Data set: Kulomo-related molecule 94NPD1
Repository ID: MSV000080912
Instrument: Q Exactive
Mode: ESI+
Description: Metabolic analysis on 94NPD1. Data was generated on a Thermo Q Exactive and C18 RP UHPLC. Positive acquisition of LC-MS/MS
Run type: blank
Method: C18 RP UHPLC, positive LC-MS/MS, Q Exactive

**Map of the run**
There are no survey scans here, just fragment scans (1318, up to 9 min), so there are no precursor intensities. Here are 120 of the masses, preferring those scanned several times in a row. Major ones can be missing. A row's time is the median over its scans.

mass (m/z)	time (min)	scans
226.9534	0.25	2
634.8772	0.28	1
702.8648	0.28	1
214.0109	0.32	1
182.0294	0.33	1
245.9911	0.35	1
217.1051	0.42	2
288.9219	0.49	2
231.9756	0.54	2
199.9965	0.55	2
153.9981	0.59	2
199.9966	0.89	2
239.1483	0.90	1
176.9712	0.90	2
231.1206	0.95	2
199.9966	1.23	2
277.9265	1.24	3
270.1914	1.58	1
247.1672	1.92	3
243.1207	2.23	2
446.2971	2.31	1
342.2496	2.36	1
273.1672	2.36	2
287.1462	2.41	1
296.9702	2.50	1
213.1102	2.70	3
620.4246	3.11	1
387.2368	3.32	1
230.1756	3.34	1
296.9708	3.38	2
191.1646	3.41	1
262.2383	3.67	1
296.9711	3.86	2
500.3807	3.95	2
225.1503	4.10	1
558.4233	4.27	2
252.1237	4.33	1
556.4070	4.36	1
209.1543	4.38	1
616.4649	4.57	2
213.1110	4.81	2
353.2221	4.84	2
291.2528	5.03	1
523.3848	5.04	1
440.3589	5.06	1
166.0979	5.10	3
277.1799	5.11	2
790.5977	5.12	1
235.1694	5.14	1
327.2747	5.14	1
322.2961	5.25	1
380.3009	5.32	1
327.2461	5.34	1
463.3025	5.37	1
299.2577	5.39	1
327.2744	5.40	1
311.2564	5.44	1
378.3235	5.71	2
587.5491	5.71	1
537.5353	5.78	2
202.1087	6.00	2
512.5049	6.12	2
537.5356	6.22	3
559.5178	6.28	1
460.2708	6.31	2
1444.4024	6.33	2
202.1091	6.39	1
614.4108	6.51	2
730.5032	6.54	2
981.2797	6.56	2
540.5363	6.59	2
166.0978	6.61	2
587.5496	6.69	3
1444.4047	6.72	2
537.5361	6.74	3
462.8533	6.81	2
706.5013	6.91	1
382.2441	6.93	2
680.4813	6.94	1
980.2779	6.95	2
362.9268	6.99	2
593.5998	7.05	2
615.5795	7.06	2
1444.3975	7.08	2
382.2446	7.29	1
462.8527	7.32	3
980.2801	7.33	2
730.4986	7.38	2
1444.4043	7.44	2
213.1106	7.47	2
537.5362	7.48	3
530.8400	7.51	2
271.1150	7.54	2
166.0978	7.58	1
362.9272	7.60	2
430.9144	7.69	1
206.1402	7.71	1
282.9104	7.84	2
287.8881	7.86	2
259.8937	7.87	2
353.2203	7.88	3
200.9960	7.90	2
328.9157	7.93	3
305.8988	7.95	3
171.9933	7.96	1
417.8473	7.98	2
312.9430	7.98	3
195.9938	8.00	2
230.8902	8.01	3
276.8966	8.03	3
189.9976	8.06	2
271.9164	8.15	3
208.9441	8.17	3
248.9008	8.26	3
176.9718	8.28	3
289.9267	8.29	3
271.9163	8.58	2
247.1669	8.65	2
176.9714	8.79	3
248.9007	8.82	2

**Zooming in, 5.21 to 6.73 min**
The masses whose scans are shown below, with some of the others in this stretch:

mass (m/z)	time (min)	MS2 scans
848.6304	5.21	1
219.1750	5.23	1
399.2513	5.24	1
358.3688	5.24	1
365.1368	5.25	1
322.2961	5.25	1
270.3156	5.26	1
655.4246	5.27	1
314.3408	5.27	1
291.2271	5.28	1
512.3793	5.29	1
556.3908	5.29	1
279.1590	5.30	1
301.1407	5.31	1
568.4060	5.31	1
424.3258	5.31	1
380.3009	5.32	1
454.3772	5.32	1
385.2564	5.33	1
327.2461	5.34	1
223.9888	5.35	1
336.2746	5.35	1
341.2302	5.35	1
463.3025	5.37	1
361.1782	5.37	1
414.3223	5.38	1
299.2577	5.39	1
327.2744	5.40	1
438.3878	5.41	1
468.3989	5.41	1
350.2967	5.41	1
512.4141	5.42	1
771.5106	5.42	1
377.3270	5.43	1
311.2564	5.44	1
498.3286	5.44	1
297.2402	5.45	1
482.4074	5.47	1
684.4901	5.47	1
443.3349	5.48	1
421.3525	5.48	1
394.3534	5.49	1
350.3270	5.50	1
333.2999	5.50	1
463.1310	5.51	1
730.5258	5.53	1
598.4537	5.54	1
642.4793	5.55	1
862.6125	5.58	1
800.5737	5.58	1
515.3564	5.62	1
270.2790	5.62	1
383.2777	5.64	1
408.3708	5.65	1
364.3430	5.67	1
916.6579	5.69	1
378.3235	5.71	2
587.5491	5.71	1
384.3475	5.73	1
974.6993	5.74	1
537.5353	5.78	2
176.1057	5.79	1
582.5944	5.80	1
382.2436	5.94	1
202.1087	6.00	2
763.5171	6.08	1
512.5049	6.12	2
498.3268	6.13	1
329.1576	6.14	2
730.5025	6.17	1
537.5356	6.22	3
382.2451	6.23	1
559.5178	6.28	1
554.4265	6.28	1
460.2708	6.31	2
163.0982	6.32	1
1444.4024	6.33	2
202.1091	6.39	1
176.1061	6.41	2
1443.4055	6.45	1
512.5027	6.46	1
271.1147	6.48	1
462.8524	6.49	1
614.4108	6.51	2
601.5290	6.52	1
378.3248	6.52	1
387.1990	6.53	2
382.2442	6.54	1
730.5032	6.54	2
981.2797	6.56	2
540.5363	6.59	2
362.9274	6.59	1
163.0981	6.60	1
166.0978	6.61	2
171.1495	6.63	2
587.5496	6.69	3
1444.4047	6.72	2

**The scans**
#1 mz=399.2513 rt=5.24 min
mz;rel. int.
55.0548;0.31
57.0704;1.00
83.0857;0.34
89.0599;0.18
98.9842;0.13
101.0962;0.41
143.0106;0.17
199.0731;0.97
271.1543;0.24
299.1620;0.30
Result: Best structure, with high confidence: Tri(butoxyethyl)phosphate, CCCCOCCOP(=O)(OCCOCCCC)OCCOCCCC (C18H39O7P, [M+H]+). Likely class: Organic phosphoric acids and derivatives.
Structure candidates for C18H39O7P [M+H]+, most likely first:
Tri(butoxyethyl)phosphate, CCCCOCCOP(=O)(OCCOCCCC)OCCOCCCC: 94%
not listed: 6%
Assigned peaks:
55.0548: C4H7+
57.0704: C4H9+
83.0857: C6H11+
89.0599: C4H9O2+
98.9842: H4O4P+
101.0962: C6H13O+
143.0106: C2H8O5P+
199.0731: C6H16O5P+
299.1620: C12H28O6P+ loss of C6H12O

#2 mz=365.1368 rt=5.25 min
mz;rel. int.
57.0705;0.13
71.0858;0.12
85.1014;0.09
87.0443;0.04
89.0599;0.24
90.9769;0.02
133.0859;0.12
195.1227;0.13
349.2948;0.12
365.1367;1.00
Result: Ion formula probably C20H22NaO5+.
Assigned peaks:
57.0705: C4H9+
71.0858: C5H11+
85.1014: C6H13+
87.0443: C4H7O2+
365.1367: C20H22NaO5+ precursor

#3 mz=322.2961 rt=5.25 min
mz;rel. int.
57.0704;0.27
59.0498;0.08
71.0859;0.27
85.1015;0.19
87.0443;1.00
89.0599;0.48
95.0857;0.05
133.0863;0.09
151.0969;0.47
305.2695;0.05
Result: [M+NH4]+ of C17H36O4; a weak lead is 2-[2-(2-undecoxyethoxy)ethoxy]ethanol, CCCCCCCCCCCOCCOCCOCCO or something close to it. Likely class: Organooxygen compounds.
Structure candidates for C17H36O4 [M+NH4]+, most likely first:
2-[2-(2-undecoxyethoxy)ethoxy]ethanol, CCCCCCCCCCCOCCOCCOCCO: 39%
not listed: 61%
Assigned peaks:
57.0704: C4H9+
59.0498: C3H7O+
71.0859: C5H11+
85.1015: C6H13+
87.0443: C4H7O2+
95.0857: C7H11+
151.0969: C6H15O4+ loss of C11H25N
305.2695: C17H37O4+ loss of NH3

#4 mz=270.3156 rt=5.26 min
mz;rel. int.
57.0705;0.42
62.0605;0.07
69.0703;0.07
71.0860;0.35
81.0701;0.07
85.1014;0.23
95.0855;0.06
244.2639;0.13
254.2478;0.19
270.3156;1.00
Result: Ion formula C18H40N+; adduct and structure open. Likely class: Organonitrogen compounds.
Assigned peaks:
57.0705: C4H9+
69.0703: C5H9+
71.0860: C5H11+ loss of C13H29N
85.1014: C6H13+ loss of C12H27N
270.3156: C18H40N+ precursor

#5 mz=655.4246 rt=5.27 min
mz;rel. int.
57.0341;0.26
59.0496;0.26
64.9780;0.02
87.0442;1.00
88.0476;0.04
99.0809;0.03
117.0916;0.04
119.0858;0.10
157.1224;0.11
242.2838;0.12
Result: By mass alone: 119.0858 C9H11+, 87.0442 C4H7O2+, 59.0496 C3H7O+, 57.0341 C3H5O+. No confident formula. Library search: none.

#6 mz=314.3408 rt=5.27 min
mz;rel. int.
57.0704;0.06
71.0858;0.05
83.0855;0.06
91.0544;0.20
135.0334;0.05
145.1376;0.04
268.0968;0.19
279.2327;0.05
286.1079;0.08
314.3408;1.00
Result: By mass alone: 91.0544 C7H7+, 83.0855 C6H11+, 71.0858 C5H11+, 57.0704 C4H9+. No confident formula. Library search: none.

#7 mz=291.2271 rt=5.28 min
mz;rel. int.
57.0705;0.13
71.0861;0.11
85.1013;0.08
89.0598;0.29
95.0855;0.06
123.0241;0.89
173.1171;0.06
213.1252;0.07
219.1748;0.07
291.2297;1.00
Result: By mass alone: 95.0855 C7H11+, 89.0598 C4H9O2+, 85.1013 C6H13+, 71.0861 C5H11+, 57.0705 C4H9+. No confident formula. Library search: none.

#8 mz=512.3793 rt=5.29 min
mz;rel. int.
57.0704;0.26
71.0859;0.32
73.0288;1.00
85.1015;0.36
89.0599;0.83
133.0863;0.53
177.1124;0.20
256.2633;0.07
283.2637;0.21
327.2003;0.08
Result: Ion C25H54NO9+, likely [M+NH4]+ of C25H50O9; structure open. Likely class: Carboxylic acids and derivatives.
Structure candidates for C25H50O9 [M+NH4]+, most likely first:
CCCCCCCCCCOCCOCCOCCOCCOCCOCCOCCOC=O (in silico): 16%
not listed: 84%
Assigned peaks:
57.0704: C4H9+
71.0859: C5H11+
73.0288: C3H5O2+
85.1015: C6H13+
89.0599: C4H9O2+
133.0863: C6H13O3+
177.1124: C8H17O4+
256.2633: C16H34NO+
327.2003: C14H31O8+ loss of C11H23NO

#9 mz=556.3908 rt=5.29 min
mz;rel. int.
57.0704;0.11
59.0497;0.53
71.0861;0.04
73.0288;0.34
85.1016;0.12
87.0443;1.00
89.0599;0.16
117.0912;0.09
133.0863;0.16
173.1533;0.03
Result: By mass alone: 89.0599 C4H9O2+, 87.0443 C4H7O2+, 85.1016 C6H13+, 73.0288 C3H5O2+, 59.0497 C3H7O+, 57.0704 C4H9+. No confident formula. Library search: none.

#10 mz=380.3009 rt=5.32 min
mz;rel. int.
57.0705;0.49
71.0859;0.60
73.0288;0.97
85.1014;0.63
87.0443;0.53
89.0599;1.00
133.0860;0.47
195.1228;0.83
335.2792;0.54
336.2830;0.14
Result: Ion C19H42NO6+, likely [M+NH4]+ of C19H38O6; structure open. Likely class: Carboxylic acids and derivatives.
Structure candidates for C19H38O6 [M+NH4]+, most likely first:
CCCCCCCCCCOCCOCCOCCOCCOC=O (in silico): 18%
not listed: 82%
Assigned peaks:
57.0705: C4H9+
71.0859: C5H11+
73.0288: C3H5O2+
85.1014: C6H13+
87.0443: C4H7O2+
89.0599: C4H9O2+
133.0860: C6H13O3+
195.1228: C8H19O5+ loss of C11H23NO
335.2792: C18H39O5+ loss of CH3NO

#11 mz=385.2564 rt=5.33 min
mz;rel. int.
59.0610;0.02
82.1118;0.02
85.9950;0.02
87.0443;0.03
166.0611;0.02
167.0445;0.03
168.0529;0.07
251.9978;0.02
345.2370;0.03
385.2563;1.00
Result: Appears at about the same time as scan 10, and the two masses fit one molecule, C19H38O6, as [M+NH4]+ there and [M+Na]+ here. So this ion is probably C19H38NaO6+.

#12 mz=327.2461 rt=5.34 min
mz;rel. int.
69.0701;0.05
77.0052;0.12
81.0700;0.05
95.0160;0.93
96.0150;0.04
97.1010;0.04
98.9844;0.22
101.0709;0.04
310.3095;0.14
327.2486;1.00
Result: By mass alone: 81.0700 C6H9+, 69.0701 C5H9+. No confident formula. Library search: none.

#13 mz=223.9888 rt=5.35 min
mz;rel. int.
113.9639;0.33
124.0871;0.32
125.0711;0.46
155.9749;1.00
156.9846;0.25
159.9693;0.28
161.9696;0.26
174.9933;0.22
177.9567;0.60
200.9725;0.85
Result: Reads as inorganic or metal-containing ion.

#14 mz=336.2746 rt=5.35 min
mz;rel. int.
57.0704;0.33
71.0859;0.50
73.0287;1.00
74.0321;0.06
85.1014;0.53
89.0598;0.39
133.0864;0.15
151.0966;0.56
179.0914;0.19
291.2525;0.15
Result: Ion C17H38NO5+, likely [M+NH4]+ of C17H34O5; structure open.
Structure candidates for C17H34O5 [M+NH4]+, most likely first:
CCCCCCCCCCOCCOCCOCCOC=O (in silico): 19%
not listed: 81%
Assigned peaks:
57.0704: C4H9+
71.0859: C5H11+
73.0287: C3H5O2+
85.1014: C6H13+
151.0966: C6H15O4+ loss of C11H23NO
179.0914: C7H15O5+ loss of C10H23N
291.2525: C16H35O4+ loss of CH3NO

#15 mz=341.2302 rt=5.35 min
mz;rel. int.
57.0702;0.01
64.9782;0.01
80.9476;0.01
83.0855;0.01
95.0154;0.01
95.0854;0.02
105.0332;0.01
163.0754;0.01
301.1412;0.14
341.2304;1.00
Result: Elutes with scan 14, and together they fit one molecule, C17H34O5, as [M+NH4]+ there and [M+Na]+ here. So this ion is probably C17H34NaO5+.

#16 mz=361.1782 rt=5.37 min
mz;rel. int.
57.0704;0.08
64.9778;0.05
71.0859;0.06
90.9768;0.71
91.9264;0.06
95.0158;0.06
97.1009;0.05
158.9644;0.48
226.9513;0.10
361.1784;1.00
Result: By mass alone: 97.1009 C7H13+, 71.0859 C5H11+, 57.0704 C4H9+. No confident formula. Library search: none.

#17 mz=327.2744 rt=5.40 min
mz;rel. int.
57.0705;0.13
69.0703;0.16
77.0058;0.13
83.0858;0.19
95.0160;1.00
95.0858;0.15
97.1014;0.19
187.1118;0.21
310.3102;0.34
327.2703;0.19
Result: By mass alone: 97.1014 C7H13+, 95.0858 C7H11+, 83.0858 C6H11+, 69.0703 C5H9+, 57.0705 C4H9+. No confident formula. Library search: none.

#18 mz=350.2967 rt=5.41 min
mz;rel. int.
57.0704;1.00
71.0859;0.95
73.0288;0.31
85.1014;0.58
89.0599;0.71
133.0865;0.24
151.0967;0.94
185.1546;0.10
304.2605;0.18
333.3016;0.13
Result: By mass alone: 89.0599 C4H9O2+, 85.1014 C6H13+, 73.0288 C3H5O2+, 71.0859 C5H11+, 57.0704 C4H9+. No confident formula. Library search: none.

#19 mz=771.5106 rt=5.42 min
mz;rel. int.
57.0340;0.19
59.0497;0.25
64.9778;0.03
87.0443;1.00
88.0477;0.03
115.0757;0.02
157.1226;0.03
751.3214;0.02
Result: By mass alone: 87.0443 C4H7O2+, 59.0497 C3H7O+, 57.0340 C3H5O+. No confident formula. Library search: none.

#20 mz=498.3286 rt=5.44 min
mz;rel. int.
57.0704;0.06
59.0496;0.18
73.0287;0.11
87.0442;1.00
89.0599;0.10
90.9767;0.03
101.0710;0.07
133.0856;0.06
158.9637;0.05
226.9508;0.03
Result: Ion C23H48NO10+, likely [M+NH4]+ of C23H44O10; structure open.
Structure candidates for C23H44O10 [M+NH4]+, most likely first:
CC(=O)OCCOCC(C)OCC(C)OCC(C)OCC(C)OCC(C)OCCOC(C)=O (in silico): 6%
CC(COC(C)COC(C)COC(C)COC(C)COC(C)COC(C)COC=O)OC=O (in silico): 5%
not listed: 89%
Assigned peaks:
57.0704: C4H9+
59.0496: C3H7O+
73.0287: C3H5O2+
87.0442: C4H7O2+
89.0599: C4H9O2+
133.0856: C6H13O3+

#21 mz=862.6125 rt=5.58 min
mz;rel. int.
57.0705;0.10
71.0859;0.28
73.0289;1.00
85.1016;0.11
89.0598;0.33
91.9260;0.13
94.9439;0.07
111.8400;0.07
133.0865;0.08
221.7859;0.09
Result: By mass alone: 89.0598 C4H9O2+, 85.1016 C6H13+, 73.0289 C3H5O2+, 71.0859 C5H11+, 57.0705 C4H9+. No confident formula. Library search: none.

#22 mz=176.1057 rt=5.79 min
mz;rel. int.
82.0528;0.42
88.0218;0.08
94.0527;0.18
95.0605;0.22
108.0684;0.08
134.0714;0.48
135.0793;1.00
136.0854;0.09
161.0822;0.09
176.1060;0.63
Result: Ion formula probably C9H15NNaO+. This ion alone may not settle the call.

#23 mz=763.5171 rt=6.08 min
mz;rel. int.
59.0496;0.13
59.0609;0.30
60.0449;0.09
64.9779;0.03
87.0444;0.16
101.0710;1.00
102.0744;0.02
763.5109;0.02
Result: By mass alone: 101.0710 C4H9N2O+, 87.0444 C4H7O2+, 60.0449 C2H6NO+, 59.0609 C2H7N2+, 59.0496 C3H7O+. No confident formula. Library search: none.

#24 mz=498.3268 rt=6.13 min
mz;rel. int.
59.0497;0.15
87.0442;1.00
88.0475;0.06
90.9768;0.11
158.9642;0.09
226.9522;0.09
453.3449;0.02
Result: Ion C23H48NO10+, likely [M+NH4]+ of C23H44O10; structure open.
Structure candidates for C23H44O10 [M+NH4]+, most likely first:
CC(=O)OCCOCC(C)OCC(C)OCC(C)OCC(C)OCC(C)OCCOC(C)=O (in silico): 6%
CC(COC(C)COC(C)COC(C)COC(C)COC(C)COC(C)COC=O)OC=O (in silico): 5%
not listed: 89%
Assigned peaks:
59.0497: C3H7O+
87.0442: C4H7O2+

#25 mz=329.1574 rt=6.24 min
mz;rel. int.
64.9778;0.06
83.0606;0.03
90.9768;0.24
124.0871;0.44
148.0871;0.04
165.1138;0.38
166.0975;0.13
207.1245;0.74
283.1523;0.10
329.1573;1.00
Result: Ion formula probably C14H26NaO7+. This ion alone may not settle the call.
Assigned peaks:
207.1245: C9H19O5+ loss of C5H7NaO2
283.1523: C13H24NaO5+ loss of CH2O2
329.1573: C14H26NaO7+ precursor

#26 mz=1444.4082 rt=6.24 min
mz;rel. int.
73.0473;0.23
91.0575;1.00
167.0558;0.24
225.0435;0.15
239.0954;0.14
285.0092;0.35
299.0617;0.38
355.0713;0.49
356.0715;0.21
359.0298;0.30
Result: Reads as siloxane background ion.

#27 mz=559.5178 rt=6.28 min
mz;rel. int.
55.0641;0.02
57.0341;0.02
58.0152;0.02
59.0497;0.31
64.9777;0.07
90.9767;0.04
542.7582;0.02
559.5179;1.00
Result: [M+Na]+ of C34H68N2O2; a weak lead is N-[2-(hexadecanoylamino)ethyl]hexadecanamide, CCCCCCCCCCCCCCCC(=O)NCCNC(=O)CCCCCCCCCCCCCCC or something close to it. Likely class: Fatty Acyls. This ion alone may not settle the call.
Assigned peaks:
57.0341: C3H5O+
59.0497: C3H7O+
559.5179: C34H68N2NaO2+ precursor

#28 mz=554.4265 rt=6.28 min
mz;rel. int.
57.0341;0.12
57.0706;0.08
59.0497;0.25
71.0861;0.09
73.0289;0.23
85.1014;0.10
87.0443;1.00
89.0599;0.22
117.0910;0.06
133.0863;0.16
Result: Ion C28H60NO9+, likely [M+NH4]+ of C28H56O9; structure open. A better scan would help confirm this.
Structure candidates for C28H56O9 [M+NH4]+, most likely first:
CCCCCCCCCCCCCC(=O)OCCOCCOCCOCCOCCOCCOCCO: 6%
CCCCCCCCCCCCOCCOCCOCCOCCOCCOCCOCCC(=O)OC: 5%
not listed: 89%
Assigned peaks:
57.0341: C3H5O+
57.0706: C4H9+
59.0497: C3H7O+
71.0861: C5H11+
73.0289: C3H5O2+
85.1014: C6H13+
87.0443: C4H7O2+
89.0599: C4H9O2+
117.0910: C6H13O2+
133.0863: C6H13O3+

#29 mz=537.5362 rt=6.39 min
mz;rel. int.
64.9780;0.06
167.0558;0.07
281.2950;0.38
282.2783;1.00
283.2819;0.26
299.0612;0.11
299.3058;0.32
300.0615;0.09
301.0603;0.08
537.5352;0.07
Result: Comes out with scan 27, and together they fit one molecule, C34H68N2O2, as [M+Na]+ there and [M+H]+ here. [M+H]+ of C34H68N2O2; a weak lead is N-[2-(hexadecanoylamino)ethyl]hexadecanamide, CCCCCCCCCCCCCCCC(=O)NCCNC(=O)CCCCCCCCCCCCCCC or something close to it. Likely class: Fatty Acyls. A better scan would help confirm this.
Assigned peaks:
281.2950: C18H37N2+
282.2783: C18H36NO+
299.3058: C18H39N2O+
537.5352: C34H69N2O2+ precursor

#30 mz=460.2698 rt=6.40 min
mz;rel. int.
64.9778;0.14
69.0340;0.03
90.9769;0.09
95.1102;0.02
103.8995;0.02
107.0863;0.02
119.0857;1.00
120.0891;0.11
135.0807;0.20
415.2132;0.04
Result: By mass alone: 119.0857 C9H11+. No confident formula. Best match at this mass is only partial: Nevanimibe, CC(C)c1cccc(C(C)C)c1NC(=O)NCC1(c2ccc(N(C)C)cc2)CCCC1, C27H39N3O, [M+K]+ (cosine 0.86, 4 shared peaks).

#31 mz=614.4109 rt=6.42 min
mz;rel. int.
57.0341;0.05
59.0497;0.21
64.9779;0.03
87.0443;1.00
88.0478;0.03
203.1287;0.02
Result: Ion formula probably C29H60NO12+.
Assigned peaks:
57.0341: C3H5O+
59.0497: C3H7O+
87.0443: C4H7O2+

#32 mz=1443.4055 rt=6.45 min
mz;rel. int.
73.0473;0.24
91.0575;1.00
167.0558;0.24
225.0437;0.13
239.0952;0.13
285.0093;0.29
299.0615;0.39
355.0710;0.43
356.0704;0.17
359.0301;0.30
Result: Reads as siloxane background ion.

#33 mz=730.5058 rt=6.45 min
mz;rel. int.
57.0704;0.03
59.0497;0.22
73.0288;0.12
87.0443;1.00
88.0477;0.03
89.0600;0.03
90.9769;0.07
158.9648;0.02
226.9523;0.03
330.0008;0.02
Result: By mass alone: 87.0443 C4H7O2+, 73.0288 C3H5O2+, 59.0497 C3H7O+. No confident formula. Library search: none.

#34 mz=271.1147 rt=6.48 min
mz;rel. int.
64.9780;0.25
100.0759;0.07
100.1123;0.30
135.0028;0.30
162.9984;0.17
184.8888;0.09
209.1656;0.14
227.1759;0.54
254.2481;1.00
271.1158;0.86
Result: By mass alone: 100.1123 C6H14N+. No confident formula. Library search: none.

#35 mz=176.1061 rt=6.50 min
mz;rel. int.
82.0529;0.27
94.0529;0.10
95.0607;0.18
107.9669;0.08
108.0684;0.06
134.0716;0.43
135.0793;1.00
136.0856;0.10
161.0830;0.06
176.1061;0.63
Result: Ion formula probably C9H15NNaO+. This ion alone may not settle the call.

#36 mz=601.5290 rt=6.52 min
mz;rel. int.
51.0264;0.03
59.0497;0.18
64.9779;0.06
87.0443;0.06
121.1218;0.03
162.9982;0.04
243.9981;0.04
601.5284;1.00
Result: By mass alone: 87.0443 C4H7O2+, 59.0497 C3H7O+. Formula candidates: C36H74O4P+ 0.11. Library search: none.

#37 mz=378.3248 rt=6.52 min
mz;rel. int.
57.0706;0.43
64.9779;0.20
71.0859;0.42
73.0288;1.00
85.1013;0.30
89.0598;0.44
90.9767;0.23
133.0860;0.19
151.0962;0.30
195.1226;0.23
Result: By mass alone: 89.0598 C4H9O2+, 85.1013 C6H13+, 73.0288 C3H5O2+, 71.0859 C5H11+, 57.0706 C4H9+. Formula candidates: C20H44NO5+ 0.23. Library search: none.

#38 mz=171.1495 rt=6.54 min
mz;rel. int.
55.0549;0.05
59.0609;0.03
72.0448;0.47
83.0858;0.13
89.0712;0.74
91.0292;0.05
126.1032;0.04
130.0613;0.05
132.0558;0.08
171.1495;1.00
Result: Ion C9H19N2O+, likely [M+H]+ of C9H18N2O; structure open.
Structure candidates for C9H18N2O [M+H]+, most likely first:
3-Cyclohexyl-1,1-dimethylurea, CN(C)C(=O)NC1CCCCC1: 27%
not listed: 73%
Assigned peaks:
55.0549: C4H7+ loss of C5H12N2O
72.0448: C3H6NO+ loss of C6H13N
83.0858: C6H11+ loss of C3H8N2O
89.0712: C3H9N2O+ loss of C6H10
171.1495: C9H19N2O+ precursor

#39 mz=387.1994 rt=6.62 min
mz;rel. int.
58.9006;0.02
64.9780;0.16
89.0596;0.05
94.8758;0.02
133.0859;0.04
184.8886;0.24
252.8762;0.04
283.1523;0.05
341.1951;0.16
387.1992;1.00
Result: Ion formula C17H32NaO8+; adduct and structure open. This ion alone may not settle the call.

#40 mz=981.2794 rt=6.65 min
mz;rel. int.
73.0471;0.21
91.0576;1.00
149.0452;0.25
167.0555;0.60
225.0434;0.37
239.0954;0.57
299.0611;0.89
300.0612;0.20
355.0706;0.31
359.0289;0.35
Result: Reads as siloxane background ion.

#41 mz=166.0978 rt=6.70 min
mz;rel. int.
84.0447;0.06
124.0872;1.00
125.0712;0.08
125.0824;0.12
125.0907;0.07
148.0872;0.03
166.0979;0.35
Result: Ion C8H12N3O+, likely [M+H]+ of C8H11N3O; structure open.
Structure candidates for C8H11N3O [M+H]+, most likely first:
N-(2,5-dimethylpyrimidin-4-yl)acetamide, CC(=O)Nc1nc(C)ncc1C (in silico): 9%
CC(=O)Nc1cnc(C)nc1C (in silico): 4%
CC(=O)Nc1nc(C)cnc1C (in silico): 4%
not listed: 83%
Assigned peaks:
84.0447: C4H6NO+ loss of C4H6N2
124.0872: C6H10N3+ loss of C2H2O
125.0712: C6H9N2O+ loss of C2H3N
166.0979: C8H12N3O+ precursor

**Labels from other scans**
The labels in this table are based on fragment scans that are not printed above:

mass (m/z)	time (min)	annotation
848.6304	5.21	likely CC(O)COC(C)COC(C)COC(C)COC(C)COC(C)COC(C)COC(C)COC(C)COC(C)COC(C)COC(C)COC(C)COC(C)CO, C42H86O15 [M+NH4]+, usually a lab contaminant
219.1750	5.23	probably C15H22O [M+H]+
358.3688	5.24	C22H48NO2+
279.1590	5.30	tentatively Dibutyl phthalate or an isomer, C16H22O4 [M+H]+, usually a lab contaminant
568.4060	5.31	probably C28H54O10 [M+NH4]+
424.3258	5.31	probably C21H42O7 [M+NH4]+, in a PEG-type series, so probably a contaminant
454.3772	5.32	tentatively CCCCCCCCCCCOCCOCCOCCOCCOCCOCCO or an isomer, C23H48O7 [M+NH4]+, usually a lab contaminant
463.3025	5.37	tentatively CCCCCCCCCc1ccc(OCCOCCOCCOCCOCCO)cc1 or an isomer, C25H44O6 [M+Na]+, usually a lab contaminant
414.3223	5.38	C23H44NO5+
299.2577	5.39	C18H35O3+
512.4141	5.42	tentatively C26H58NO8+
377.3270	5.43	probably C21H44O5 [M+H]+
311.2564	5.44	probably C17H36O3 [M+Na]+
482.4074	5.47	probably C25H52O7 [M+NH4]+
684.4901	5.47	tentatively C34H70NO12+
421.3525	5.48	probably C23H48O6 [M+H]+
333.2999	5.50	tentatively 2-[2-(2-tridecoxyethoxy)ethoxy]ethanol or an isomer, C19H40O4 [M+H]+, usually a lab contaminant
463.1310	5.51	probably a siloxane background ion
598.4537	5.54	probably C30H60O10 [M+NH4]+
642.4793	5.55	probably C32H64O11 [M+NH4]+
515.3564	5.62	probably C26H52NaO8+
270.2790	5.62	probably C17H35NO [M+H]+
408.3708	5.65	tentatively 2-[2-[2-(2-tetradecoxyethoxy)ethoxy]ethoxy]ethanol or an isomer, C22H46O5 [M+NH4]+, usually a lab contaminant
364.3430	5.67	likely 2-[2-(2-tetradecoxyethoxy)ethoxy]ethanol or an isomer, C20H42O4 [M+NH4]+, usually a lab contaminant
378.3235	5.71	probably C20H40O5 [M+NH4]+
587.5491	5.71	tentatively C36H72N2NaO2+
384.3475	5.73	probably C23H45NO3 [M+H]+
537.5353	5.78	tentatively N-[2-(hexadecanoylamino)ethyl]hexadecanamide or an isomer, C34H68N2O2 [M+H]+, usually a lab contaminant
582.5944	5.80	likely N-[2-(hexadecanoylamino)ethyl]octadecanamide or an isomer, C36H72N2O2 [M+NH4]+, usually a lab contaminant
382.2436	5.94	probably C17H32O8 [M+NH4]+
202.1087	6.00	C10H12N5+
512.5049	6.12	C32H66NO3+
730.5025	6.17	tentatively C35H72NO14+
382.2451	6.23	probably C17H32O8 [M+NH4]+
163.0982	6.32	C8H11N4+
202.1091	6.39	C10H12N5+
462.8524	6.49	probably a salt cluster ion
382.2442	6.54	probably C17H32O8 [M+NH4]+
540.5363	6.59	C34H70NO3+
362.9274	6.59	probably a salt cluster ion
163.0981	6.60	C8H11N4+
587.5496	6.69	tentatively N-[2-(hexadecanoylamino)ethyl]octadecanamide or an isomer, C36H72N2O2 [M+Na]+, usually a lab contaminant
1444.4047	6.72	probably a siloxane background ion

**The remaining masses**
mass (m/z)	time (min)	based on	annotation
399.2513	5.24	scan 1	Tri(butoxyethyl)phosphate, C18H39O7P [M+H]+, usually a lab contaminant
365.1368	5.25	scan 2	tentatively C20H22NaO5+
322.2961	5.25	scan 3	tentatively 2-[2-(2-undecoxyethoxy)ethoxy]ethanol or an isomer, C17H36O4 [M+NH4]+, usually a lab contaminant
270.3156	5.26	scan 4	C18H40N+
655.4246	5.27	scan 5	unknown
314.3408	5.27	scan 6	unknown
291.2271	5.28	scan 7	unknown
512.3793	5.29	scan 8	probably C25H50O9 [M+NH4]+, in a PEG-type series, so probably a contaminant
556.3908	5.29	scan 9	unknown
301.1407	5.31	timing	probably [M+Na]+ of the molecule that gives 279.1590 (tentatively Dibutyl phthalate or an isomer), usually a lab contaminant
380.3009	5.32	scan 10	probably C19H38O6 [M+NH4]+, in a PEG-type series, so probably a contaminant
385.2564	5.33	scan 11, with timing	probably [M+Na]+ of the molecule that gives 380.3009 (C19H38O6), in a PEG-type series, so probably a contaminant
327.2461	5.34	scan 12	unknown
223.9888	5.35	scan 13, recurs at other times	probably an inorganic or metal-containing ion (perhaps background, or a peak's tail)
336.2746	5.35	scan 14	probably C17H34O5 [M+NH4]+, in a PEG-type series, so probably a contaminant
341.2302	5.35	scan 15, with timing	probably [M+Na]+ of the molecule that gives 336.2746 (C17H34O5), in a PEG-type series, so probably a contaminant
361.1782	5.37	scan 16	unknown
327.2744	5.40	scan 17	unknown
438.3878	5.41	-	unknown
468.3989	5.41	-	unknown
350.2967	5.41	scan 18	unknown
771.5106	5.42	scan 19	unknown
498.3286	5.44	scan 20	probably C23H44O10 [M+NH4]+
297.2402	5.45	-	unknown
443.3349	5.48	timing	probably [M+Na]+ of the molecule that gives 421.3525 (C23H48O6)
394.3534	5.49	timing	probably [M+NH4]+ of the molecule that gives 377.3270 (C21H44O5)
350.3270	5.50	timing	probably [M+NH4]+ of the molecule that gives 333.2999 (tentatively 2-[2-(2-tridecoxyethoxy)ethoxy]ethanol or an isomer), usually a lab contaminant
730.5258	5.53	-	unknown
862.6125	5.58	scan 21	unknown
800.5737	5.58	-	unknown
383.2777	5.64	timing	probably [M+Na]+ of the molecule that gives 378.3235 (C20H40O5)
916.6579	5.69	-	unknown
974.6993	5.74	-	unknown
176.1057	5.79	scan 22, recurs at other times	tentatively C9H15NNaO+ (perhaps background, or a peak's tail)
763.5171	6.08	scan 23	unknown
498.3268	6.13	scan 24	probably C23H44O10 [M+NH4]+
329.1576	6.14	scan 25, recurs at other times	tentatively C14H26NaO7+ (perhaps background, or a peak's tail)
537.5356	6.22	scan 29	tentatively N-[2-(hexadecanoylamino)ethyl]hexadecanamide or an isomer, C34H68N2O2 [M+H]+, usually a lab contaminant
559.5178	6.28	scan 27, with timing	probably [M+Na]+ of the molecule that gives 537.5356 (tentatively N-[2-(hexadecanoylamino)ethyl]hexadecanamide or an isomer), usually a lab contaminant
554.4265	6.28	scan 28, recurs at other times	probably C28H56O9 [M+NH4]+ (perhaps background, or a peak's tail)
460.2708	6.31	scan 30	unknown
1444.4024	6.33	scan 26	probably a siloxane background ion
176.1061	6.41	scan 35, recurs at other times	tentatively C9H15NNaO+ (perhaps background, or a peak's tail)
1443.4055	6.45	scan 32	probably a siloxane background ion
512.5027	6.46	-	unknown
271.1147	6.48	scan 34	unknown
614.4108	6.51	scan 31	tentatively C29H60NO12+
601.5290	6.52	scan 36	unknown
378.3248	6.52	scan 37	unknown
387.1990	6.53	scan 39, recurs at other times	probably C17H32NaO8+ (perhaps background, or a peak's tail)
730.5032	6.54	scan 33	unknown
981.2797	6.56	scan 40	probably a siloxane background ion
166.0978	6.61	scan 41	probably C8H11N3O [M+H]+
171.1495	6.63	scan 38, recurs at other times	probably C9H18N2O [M+H]+ (perhaps background, or a peak's tail)

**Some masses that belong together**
- At 5.30 min, 2 masses probably come from one molecule, tentatively Dibutyl phthalate or an isomer (C16H22O4), usually a lab contaminant: 279.1590 [M+H]+ and 301.1407 [M+Na]+.
- At 5.32 min, 2 masses probably come from one molecule, C19H38O6, in a PEG-type series, so probably a contaminant: 380.3009 [M+NH4]+ and 385.2564 [M+Na]+.
- At 5.35 min, 2 masses probably come from one molecule, C17H34O5, in a PEG-type series, so probably a contaminant: 336.2746 [M+NH4]+ and 341.2302 [M+Na]+.
- At 5.43 min, 2 masses probably come from one molecule, C21H44O5: 377.3270 [M+H]+ and 394.3534 [M+NH4]+.
- At 5.48 min, 2 masses probably come from one molecule, C23H48O6: 421.3525 [M+H]+ and 443.3349 [M+Na]+.
- At 5.50 min, 2 masses probably come from one molecule, tentatively 2-[2-(2-tridecoxyethoxy)ethoxy]ethanol or an isomer (C19H40O4), usually a lab contaminant: 333.2999 [M+H]+ and 350.3270 [M+NH4]+.
- At 5.71 min, 2 masses probably come from one molecule, C20H40O5: 378.3235 [M+NH4]+ and 383.2777 [M+Na]+.
- At 6.22 min, 2 masses probably come from one molecule, tentatively N-[2-(hexadecanoylamino)ethyl]hexadecanamide or an isomer (C34H68N2O2), usually a lab contaminant: 537.5356 [M+H]+ and 559.5178 [M+Na]+.